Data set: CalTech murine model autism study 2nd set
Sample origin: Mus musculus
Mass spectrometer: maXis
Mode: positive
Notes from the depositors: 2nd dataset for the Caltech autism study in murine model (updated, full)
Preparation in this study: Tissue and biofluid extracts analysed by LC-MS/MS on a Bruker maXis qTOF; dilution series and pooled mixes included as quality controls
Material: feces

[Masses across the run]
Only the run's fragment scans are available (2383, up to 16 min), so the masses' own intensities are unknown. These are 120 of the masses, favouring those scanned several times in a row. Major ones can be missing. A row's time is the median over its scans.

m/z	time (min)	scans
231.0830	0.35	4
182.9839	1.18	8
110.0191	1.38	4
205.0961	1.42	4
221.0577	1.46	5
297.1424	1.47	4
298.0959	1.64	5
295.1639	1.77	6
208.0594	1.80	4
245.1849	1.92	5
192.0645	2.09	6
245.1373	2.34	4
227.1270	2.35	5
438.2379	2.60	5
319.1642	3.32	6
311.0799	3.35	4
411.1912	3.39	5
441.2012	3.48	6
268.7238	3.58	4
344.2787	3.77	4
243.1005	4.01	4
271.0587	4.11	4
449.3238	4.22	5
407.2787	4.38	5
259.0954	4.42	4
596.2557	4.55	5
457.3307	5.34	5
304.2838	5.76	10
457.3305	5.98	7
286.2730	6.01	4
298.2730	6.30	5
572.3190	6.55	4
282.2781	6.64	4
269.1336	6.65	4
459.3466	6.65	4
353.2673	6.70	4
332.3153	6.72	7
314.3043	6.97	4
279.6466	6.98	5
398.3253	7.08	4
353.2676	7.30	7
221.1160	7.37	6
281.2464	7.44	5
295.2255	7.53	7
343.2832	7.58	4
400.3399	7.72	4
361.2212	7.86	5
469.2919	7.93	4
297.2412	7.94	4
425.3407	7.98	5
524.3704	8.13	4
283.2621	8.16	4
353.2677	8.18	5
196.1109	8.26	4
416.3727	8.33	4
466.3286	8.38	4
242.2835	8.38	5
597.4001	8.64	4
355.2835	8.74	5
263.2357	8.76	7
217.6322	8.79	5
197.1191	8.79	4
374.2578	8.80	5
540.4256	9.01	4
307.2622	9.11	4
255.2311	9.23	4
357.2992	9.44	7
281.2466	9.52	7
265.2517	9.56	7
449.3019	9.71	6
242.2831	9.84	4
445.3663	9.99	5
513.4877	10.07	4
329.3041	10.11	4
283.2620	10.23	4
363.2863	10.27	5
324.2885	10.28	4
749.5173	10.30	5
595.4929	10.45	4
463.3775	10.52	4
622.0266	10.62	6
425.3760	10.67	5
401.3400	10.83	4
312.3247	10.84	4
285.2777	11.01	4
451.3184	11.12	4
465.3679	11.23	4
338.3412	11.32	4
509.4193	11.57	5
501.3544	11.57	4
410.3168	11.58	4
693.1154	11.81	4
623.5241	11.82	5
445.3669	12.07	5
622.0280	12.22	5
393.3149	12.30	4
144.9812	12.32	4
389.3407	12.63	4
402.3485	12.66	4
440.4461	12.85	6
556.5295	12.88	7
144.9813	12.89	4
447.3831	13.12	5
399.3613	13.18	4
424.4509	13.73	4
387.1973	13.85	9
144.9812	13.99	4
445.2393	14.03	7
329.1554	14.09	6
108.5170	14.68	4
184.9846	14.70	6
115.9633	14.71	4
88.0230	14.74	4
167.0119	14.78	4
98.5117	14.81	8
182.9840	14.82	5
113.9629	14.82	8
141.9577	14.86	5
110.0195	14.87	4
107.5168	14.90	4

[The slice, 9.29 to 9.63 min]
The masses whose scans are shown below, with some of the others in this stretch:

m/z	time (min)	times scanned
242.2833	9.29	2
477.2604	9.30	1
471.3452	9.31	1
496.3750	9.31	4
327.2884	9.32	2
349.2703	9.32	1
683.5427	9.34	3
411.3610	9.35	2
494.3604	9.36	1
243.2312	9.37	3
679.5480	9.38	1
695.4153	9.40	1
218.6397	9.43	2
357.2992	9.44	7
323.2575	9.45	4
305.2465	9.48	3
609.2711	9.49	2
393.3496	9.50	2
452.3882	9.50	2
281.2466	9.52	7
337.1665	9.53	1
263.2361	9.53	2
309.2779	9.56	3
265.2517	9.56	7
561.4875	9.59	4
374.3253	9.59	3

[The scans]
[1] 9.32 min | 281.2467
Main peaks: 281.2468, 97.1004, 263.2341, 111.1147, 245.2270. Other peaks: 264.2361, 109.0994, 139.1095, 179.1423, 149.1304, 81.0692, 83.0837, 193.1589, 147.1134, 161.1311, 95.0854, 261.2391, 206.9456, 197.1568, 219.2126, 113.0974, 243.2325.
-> The ion is C18H33O2+. A better scan would help confirm this.

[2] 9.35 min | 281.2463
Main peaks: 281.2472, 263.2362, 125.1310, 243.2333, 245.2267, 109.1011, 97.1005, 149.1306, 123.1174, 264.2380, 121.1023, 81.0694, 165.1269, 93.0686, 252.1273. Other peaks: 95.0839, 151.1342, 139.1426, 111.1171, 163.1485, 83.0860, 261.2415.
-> The ion is C18H33O2+.

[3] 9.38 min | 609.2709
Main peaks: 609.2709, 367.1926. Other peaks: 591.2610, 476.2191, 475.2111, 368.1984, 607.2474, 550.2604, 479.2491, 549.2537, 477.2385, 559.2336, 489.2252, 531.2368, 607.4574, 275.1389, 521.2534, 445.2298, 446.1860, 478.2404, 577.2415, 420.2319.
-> Ion formula probably C35H37N4O6+. Likely class: Tetrapyrroles and derivatives.
Annotated peaks:
  275.1389 C15H19N2O3+
  367.1926 C26H25NO+•
  420.2319 C30H30NO+ (loss of C5H7N3O5)
  476.2191 C32H30NO3+ (loss of C3H7N3O3)
  521.2534 C32H33N4O3+ (loss of C3H4O3)
  531.2368 C33H31N4O3+ (loss of C2H6O3)
  559.2336 C34H31N4O4+
  577.2415 C34H33N4O5+ (loss of CH4O)
  591.2610 C35H35N4O5+ (loss of H2O)
  609.2709 C35H37N4O6+ (precursor)

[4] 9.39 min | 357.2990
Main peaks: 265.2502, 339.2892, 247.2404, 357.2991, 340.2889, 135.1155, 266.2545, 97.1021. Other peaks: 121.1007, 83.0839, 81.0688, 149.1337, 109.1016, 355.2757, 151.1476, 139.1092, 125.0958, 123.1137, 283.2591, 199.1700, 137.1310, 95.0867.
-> [M+H]+ of C21H40O4. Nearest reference: MG 18:1; the fit is partial. Double-bond position and branching are not determined.
Annotated peaks:
  81.0688 C6H9+
  109.1016 C8H13+
  121.1007 C9H13+
  125.0958 C8H13O+
  135.1155 C10H15+
  137.1310 C10H17+
  151.1476 C11H19+
  247.2404 C18H31+
  265.2502 C18H33O+ (loss of C3H8O3)
  339.2892 C21H39O3+ (loss of H2O)
  357.2991 C21H41O4+ (precursor)

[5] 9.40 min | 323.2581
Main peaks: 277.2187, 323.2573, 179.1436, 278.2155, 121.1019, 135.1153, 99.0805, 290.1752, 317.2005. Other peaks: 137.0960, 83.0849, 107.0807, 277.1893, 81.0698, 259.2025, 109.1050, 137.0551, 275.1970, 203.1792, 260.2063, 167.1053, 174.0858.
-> Ion formula probably C20H35O3+.

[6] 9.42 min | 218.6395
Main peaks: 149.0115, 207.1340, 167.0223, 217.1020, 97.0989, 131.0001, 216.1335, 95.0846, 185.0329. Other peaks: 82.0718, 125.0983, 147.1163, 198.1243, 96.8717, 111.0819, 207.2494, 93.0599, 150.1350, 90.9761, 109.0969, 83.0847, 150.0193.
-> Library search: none. Formula: undetermined.

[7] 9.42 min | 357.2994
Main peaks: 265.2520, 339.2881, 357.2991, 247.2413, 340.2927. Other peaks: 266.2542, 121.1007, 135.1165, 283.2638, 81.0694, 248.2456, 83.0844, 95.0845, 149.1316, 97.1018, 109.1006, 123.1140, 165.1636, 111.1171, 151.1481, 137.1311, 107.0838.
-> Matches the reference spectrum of MG 18:1: C21H40O4, ion [M+H]+.
Annotated peaks:
  81.0694 C6H9+
  83.0844 C6H11+
  95.0845 C7H11+
  109.1006 C8H13+
  111.1171 C8H15+
  121.1007 C9H13+
  135.1165 C10H15+
  137.1311 C10H17+
  149.1316 C11H17+
  151.1481 C11H19+
  165.1636 C12H21+ (loss of C9H20O4)
  247.2413 C18H31+
  265.2520 C18H33O+ (loss of C3H8O3)
  339.2881 C21H39O3+ (loss of H2O)
  357.2991 C21H41O4+ (precursor)

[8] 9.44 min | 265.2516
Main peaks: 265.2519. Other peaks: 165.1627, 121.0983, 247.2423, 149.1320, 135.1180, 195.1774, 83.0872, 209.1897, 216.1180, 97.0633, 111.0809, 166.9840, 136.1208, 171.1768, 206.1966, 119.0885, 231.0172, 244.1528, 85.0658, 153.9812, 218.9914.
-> The ion is C18H33O+.

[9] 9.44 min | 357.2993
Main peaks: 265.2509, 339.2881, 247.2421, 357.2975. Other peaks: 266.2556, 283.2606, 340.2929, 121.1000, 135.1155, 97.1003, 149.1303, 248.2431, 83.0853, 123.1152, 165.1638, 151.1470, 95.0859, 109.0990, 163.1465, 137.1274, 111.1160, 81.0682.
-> [M+H]+ of MG 18:1, C21H40O4; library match, given at the level the spectrum supports. Compound class: monoacylglycerol.
Annotated peaks:
  83.0853 C6H11+
  95.0859 C7H11+
  97.1003 C7H13+
  111.1160 C8H15+
  121.1000 C9H13+
  123.1152 C9H15+
  135.1155 C10H15+
  151.1470 C11H19+
  163.1465 C12H19+
  165.1638 C12H21+ (loss of C9H20O4)
  247.2421 C18H31+
  265.2509 C18H33O+ (loss of C3H8O3)
  283.2606 C18H35O2+ (loss of C3H6O2)
  339.2881 C21H39O3+ (loss of H2O)
  357.2975 C21H41O4+ (precursor)

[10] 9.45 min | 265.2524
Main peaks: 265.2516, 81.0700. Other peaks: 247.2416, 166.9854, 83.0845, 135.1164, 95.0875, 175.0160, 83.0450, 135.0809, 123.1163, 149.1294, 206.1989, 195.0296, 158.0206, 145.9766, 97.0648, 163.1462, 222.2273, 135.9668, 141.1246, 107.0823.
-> The ion is C18H33O+.

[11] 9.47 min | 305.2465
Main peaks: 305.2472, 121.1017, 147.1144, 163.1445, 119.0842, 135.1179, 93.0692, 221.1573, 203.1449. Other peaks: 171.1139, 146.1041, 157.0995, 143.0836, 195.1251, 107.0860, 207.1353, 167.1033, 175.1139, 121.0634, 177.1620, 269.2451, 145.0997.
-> The ion is C20H33O2+.

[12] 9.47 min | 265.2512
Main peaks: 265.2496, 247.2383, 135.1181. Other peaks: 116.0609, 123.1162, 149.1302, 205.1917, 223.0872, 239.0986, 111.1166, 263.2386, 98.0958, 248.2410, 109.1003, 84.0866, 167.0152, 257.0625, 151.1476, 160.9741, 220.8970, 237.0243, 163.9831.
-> Ion formula probably C18H33O+.

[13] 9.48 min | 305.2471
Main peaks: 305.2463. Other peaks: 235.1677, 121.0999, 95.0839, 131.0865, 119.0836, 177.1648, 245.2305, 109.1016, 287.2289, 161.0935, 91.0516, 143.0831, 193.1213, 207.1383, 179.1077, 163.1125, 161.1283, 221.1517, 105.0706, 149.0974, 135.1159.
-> The ion is C20H33O2+. A better scan would help confirm this.

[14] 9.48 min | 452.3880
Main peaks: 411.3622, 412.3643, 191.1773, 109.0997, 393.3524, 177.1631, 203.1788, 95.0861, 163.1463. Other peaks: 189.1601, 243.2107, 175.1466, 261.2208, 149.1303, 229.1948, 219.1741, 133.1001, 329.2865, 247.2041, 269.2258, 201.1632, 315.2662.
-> Ion formula probably C31H50NO+. This ion alone may not settle the call.
Annotated peaks:
  95.0861 C7H11+
  109.0997 C8H13+
  133.1001 C10H13+
  163.1463 C12H19+
  175.1466 C13H19+
  177.1631 C13H21+
  191.1773 C14H23+
  201.1632 C15H21+
  203.1788 C15H23+
  219.1741 C15H23O+
  229.1948 C17H25+
  243.2107 C18H27+
  247.2041 C17H27O+
  261.2208 C18H29O+ (loss of C13H21N)
  269.2258 C20H29+ (loss of C11H21NO)
  315.2662 C22H35O+ (loss of C9H15N)
  411.3622 C29H47O+ (loss of C2H3N)

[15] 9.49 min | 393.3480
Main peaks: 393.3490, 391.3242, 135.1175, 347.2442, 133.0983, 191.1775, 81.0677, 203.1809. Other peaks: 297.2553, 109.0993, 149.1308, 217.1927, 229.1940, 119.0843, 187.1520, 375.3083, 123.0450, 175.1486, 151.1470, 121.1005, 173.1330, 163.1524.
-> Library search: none. Formula: undetermined. By mass alone: 151.1470 C11H19+, 121.1005 C9H13+, 119.0843 C9H11+.

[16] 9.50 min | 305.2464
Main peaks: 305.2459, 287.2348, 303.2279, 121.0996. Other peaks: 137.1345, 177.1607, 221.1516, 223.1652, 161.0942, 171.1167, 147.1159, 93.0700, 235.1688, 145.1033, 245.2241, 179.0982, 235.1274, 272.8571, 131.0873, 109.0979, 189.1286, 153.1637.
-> The ion is C20H33O2+.

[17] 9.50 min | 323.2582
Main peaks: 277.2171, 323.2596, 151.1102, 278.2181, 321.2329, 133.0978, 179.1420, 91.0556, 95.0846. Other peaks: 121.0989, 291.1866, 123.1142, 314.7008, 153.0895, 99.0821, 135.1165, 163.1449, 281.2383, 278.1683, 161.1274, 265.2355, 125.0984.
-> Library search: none. Formula: undetermined. Mass differences fit C2H6O to 277.2171. By mass alone: 135.1165 C10H15+, 95.0846 C7H11+.

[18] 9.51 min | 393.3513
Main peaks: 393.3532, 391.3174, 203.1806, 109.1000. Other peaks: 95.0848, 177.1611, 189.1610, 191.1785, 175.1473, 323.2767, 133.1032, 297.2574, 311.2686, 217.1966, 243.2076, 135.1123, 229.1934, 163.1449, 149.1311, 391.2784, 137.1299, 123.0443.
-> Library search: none. Formula: undetermined. By mass alone: 149.1311 C11H17+, 123.0443 C7H7O2+, 109.1000 C8H13+, 95.0848 C7H11+.

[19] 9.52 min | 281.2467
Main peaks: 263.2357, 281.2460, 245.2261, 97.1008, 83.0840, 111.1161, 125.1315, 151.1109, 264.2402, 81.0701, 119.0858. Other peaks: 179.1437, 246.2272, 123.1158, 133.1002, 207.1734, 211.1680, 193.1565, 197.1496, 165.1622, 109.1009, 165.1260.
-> Ion C18H33O2+, likely [M+H]+ of C18H32O2; structure open. Likely class: Fatty Acyls.
Annotated peaks:
  81.0701 C6H9+
  97.1008 C7H13+ (loss of C11H20O2)
  109.1009 C8H13+ (loss of C10H20O2)
  111.1161 C8H15+ (loss of C10H18O2)
  119.0858 C9H11+
  123.1158 C9H15+ (loss of C9H18O2)
  125.1315 C9H17+ (loss of C9H16O2)
  133.1002 C10H13+
  151.1109 C10H15O+ (loss of C8H18O)
  165.1260 C11H17O+ (loss of C7H16O)
  165.1622 C12H21+ (loss of C6H12O2)
  193.1565 C13H21O+ (loss of C5H12O)
  207.1734 C14H23O+ (loss of C4H10O)
  211.1680 C13H23O2+ (loss of C5H10)
  245.2261 C18H29+ (loss of 2 H2O)
  263.2357 C18H31O+ (loss of H2O)
  281.2460 C18H33O2+ (precursor)

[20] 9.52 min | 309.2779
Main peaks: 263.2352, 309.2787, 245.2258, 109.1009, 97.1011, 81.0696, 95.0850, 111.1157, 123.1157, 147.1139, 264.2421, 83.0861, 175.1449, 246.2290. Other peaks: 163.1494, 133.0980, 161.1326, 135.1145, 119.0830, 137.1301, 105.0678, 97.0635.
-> Tentatively the lipid FA 18:2 ethyl ester (C20H36O2, [M+H]+).
Annotated peaks:
  81.0696 C6H9+
  83.0861 C6H11+
  95.0850 C7H11+
  97.0635 C6H9O+
  97.1011 C7H13+
  109.1009 C8H13+
  111.1157 C8H15+ (loss of C12H22O2)
  123.1157 C9H15+ (loss of C11H22O2)
  161.1326 C12H17+
  245.2258 C18H29+
  263.2352 C18H31O+ (loss of C2H6O)
  309.2787 C20H37O2+ (precursor)

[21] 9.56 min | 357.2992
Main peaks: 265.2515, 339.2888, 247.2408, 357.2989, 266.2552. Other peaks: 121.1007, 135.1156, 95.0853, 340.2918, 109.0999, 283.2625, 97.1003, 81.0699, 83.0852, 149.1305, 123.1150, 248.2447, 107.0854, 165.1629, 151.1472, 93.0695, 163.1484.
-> C21H40O4, seen as [M+H]+: MG 18:1. The chain is known only by its carbons and double bonds. Belongs to monoacylglycerol.
Annotated peaks:
  81.0699 C6H9+
  83.0852 C6H11+
  93.0695 C7H9+
  95.0853 C7H11+
  97.1003 C7H13+
  107.0854 C8H11+
  109.0999 C8H13+
  121.1007 C9H13+
  135.1156 C10H15+
  151.1472 C11H19+
  165.1629 C12H21+ (loss of C9H20O4)
  247.2408 C18H31+
  265.2515 C18H33O+ (loss of C3H8O3)
  283.2625 C18H35O2+ (loss of C3H6O2)
  339.2888 C21H39O3+ (loss of H2O)
  357.2989 C21H41O4+ (precursor)

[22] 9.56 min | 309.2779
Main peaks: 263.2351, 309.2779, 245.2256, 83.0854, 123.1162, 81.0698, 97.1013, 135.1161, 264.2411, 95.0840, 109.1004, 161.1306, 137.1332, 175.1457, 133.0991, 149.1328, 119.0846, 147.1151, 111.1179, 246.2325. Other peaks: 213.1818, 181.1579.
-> Tentatively the lipid FA 18:2 ethyl ester (C20H36O2, [M+H]+).
Annotated peaks:
  81.0698 C6H9+
  83.0854 C6H11+
  97.1013 C7H13+
  109.1004 C8H13+
  119.0846 C9H11+
  123.1162 C9H15+ (loss of C11H22O2)
  135.1161 C10H15+ (loss of C10H22O2)
  147.1151 C11H15+
  181.1579 C12H21O+ (loss of C8H16O)
  245.2256 C18H29+
  246.2325 C18H30+•
  263.2351 C18H31O+ (loss of C2H6O)
  309.2779 C20H37O2+ (precursor)

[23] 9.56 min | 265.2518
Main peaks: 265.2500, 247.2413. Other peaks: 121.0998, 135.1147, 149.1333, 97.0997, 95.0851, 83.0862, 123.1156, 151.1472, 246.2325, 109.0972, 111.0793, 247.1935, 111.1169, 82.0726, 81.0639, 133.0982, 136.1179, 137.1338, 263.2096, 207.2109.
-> The ion is C18H33O+. Possibly formed in the source.
Annotated peaks:
  95.0851 C7H11+ (loss of C11H22O)
  97.0997 C7H13+ (loss of C11H20O)
  111.0793 C7H11O+ (loss of C11H22)
  111.1169 C8H15+ (loss of C10H18O)
  121.0998 C9H13+ (loss of C9H20O)
  123.1156 C9H15+ (loss of C9H18O)
  151.1472 C11H19+ (loss of C7H14O)
  207.2109 C15H27+ (loss of C3H6O)
  246.2325 C18H30+•
  247.2413 C18H31+ (loss of H2O)
  265.2500 C18H33O+ (precursor)

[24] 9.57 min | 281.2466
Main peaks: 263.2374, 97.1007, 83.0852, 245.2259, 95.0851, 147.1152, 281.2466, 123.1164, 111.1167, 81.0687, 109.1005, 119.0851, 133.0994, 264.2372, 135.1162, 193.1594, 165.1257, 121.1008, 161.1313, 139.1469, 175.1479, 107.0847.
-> The ion is C18H33O2+. Likely class: Fatty Acyls.
Annotated peaks:
  81.0687 C6H9+
  83.0852 C6H11+ (loss of C12H22O2)
  95.0851 C7H11+ (loss of C11H22O2)
  97.1007 C7H13+ (loss of C11H20O2)
  107.0847 C8H11+ (loss of C10H22O2)
  109.1005 C8H13+ (loss of C10H20O2)
  111.1167 C8H15+ (loss of C10H18O2)
  119.0851 C9H11+
  121.1008 C9H13+ (loss of C9H20O2)
  123.1164 C9H15+ (loss of C9H18O2)
  135.1162 C10H15+ (loss of C8H18O2)
  139.1469 C10H19+ (loss of C8H14O2)
  147.1152 C11H15+
  165.1257 C11H17O+ (loss of C7H16O)
  245.2259 C18H29+ (loss of 2 H2O)
  281.2466 C18H33O2+ (precursor)

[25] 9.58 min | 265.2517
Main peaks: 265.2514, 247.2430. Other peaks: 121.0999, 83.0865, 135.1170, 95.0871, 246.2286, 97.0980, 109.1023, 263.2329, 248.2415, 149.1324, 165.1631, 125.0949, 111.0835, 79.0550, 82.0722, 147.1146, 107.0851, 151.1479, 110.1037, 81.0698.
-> The ion is C18H33O+. A better scan would help confirm this.

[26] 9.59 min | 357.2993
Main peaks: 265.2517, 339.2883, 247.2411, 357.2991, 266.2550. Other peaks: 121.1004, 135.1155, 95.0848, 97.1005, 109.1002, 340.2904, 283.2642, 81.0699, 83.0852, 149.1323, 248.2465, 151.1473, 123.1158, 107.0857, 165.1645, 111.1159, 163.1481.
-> MG 18:1, C21H40O4, [M+H]+ (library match). Belongs to monoacylglycerol.
Annotated peaks:
  81.0699 C6H9+
  83.0852 C6H11+
  95.0848 C7H11+
  97.1005 C7H13+
  107.0857 C8H11+
  109.1002 C8H13+
  111.1159 C8H15+
  121.1004 C9H13+
  123.1158 C9H15+
  135.1155 C10H15+
  149.1323 C11H17+
  151.1473 C11H19+
  163.1481 C12H19+
  247.2411 C18H31+
  265.2517 C18H33O+ (loss of C3H8O3)
  339.2883 C21H39O3+ (loss of H2O)
  357.2991 C21H41O4+ (precursor)

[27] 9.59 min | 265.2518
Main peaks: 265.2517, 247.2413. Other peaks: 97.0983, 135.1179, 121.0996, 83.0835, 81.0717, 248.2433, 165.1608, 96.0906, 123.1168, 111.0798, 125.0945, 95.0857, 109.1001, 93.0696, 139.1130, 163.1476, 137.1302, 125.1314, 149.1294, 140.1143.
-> Tentatively the lipid FA 18:1 (C18H34O2, [M+H-H2O]+). A better scan would help confirm this.
Annotated peaks:
  93.0696 C7H9+ (loss of C11H24O)
  95.0857 C7H11+ (loss of C11H22O)
  109.1001 C8H13+ (loss of C10H20O)
  111.0798 C7H11O+ (loss of C11H22)
  121.0996 C9H13+ (loss of C9H20O)
  123.1168 C9H15+ (loss of C9H18O)
  125.0945 C8H13O+ (loss of C10H20)
  125.1314 C9H17+ (loss of C9H16O)
  163.1476 C12H19+ (loss of C6H14O)
  247.2413 C18H31+ (loss of H2O)
  265.2517 C18H33O+ (precursor)

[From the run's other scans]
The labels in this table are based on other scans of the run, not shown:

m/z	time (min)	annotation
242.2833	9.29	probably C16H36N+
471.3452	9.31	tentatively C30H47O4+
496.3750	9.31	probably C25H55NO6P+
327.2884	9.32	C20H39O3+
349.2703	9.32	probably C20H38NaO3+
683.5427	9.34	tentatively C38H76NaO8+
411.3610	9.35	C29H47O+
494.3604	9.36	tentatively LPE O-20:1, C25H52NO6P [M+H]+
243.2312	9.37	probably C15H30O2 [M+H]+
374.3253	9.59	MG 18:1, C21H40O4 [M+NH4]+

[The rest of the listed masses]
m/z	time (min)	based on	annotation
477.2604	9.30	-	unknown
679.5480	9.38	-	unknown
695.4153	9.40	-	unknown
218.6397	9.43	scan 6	unknown
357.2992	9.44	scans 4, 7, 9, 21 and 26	putatively MG 18:1, C21H40O4 [M+H]+
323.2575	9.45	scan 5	tentatively C20H35O3+
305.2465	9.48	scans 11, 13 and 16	probably C20H33O2+
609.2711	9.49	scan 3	tentatively C35H37N4O6+
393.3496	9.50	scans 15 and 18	unknown
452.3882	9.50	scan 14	tentatively C31H50NO+
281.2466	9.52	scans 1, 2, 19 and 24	probably C18H32O2 [M+H]+
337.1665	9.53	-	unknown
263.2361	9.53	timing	probably [M+H-H2O]+ of the molecule that gives 281.2466 (C18H32O2)
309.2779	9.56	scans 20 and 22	tentatively FA 18:2 ethyl ester, C20H36O2 [M+H]+
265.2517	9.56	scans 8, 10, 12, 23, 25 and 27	tentatively FA 18:1, C18H34O2 [M+H-H2O]+
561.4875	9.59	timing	probably [2M+H]+ of the molecule that gives 281.2466 (C18H32O2)

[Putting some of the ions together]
- At 9.52 min, 3 masses probably come from one molecule, C18H32O2: 281.2466 [M+H]+, 263.2361 [M+H-H2O]+ and 561.4875 [2M+H]+.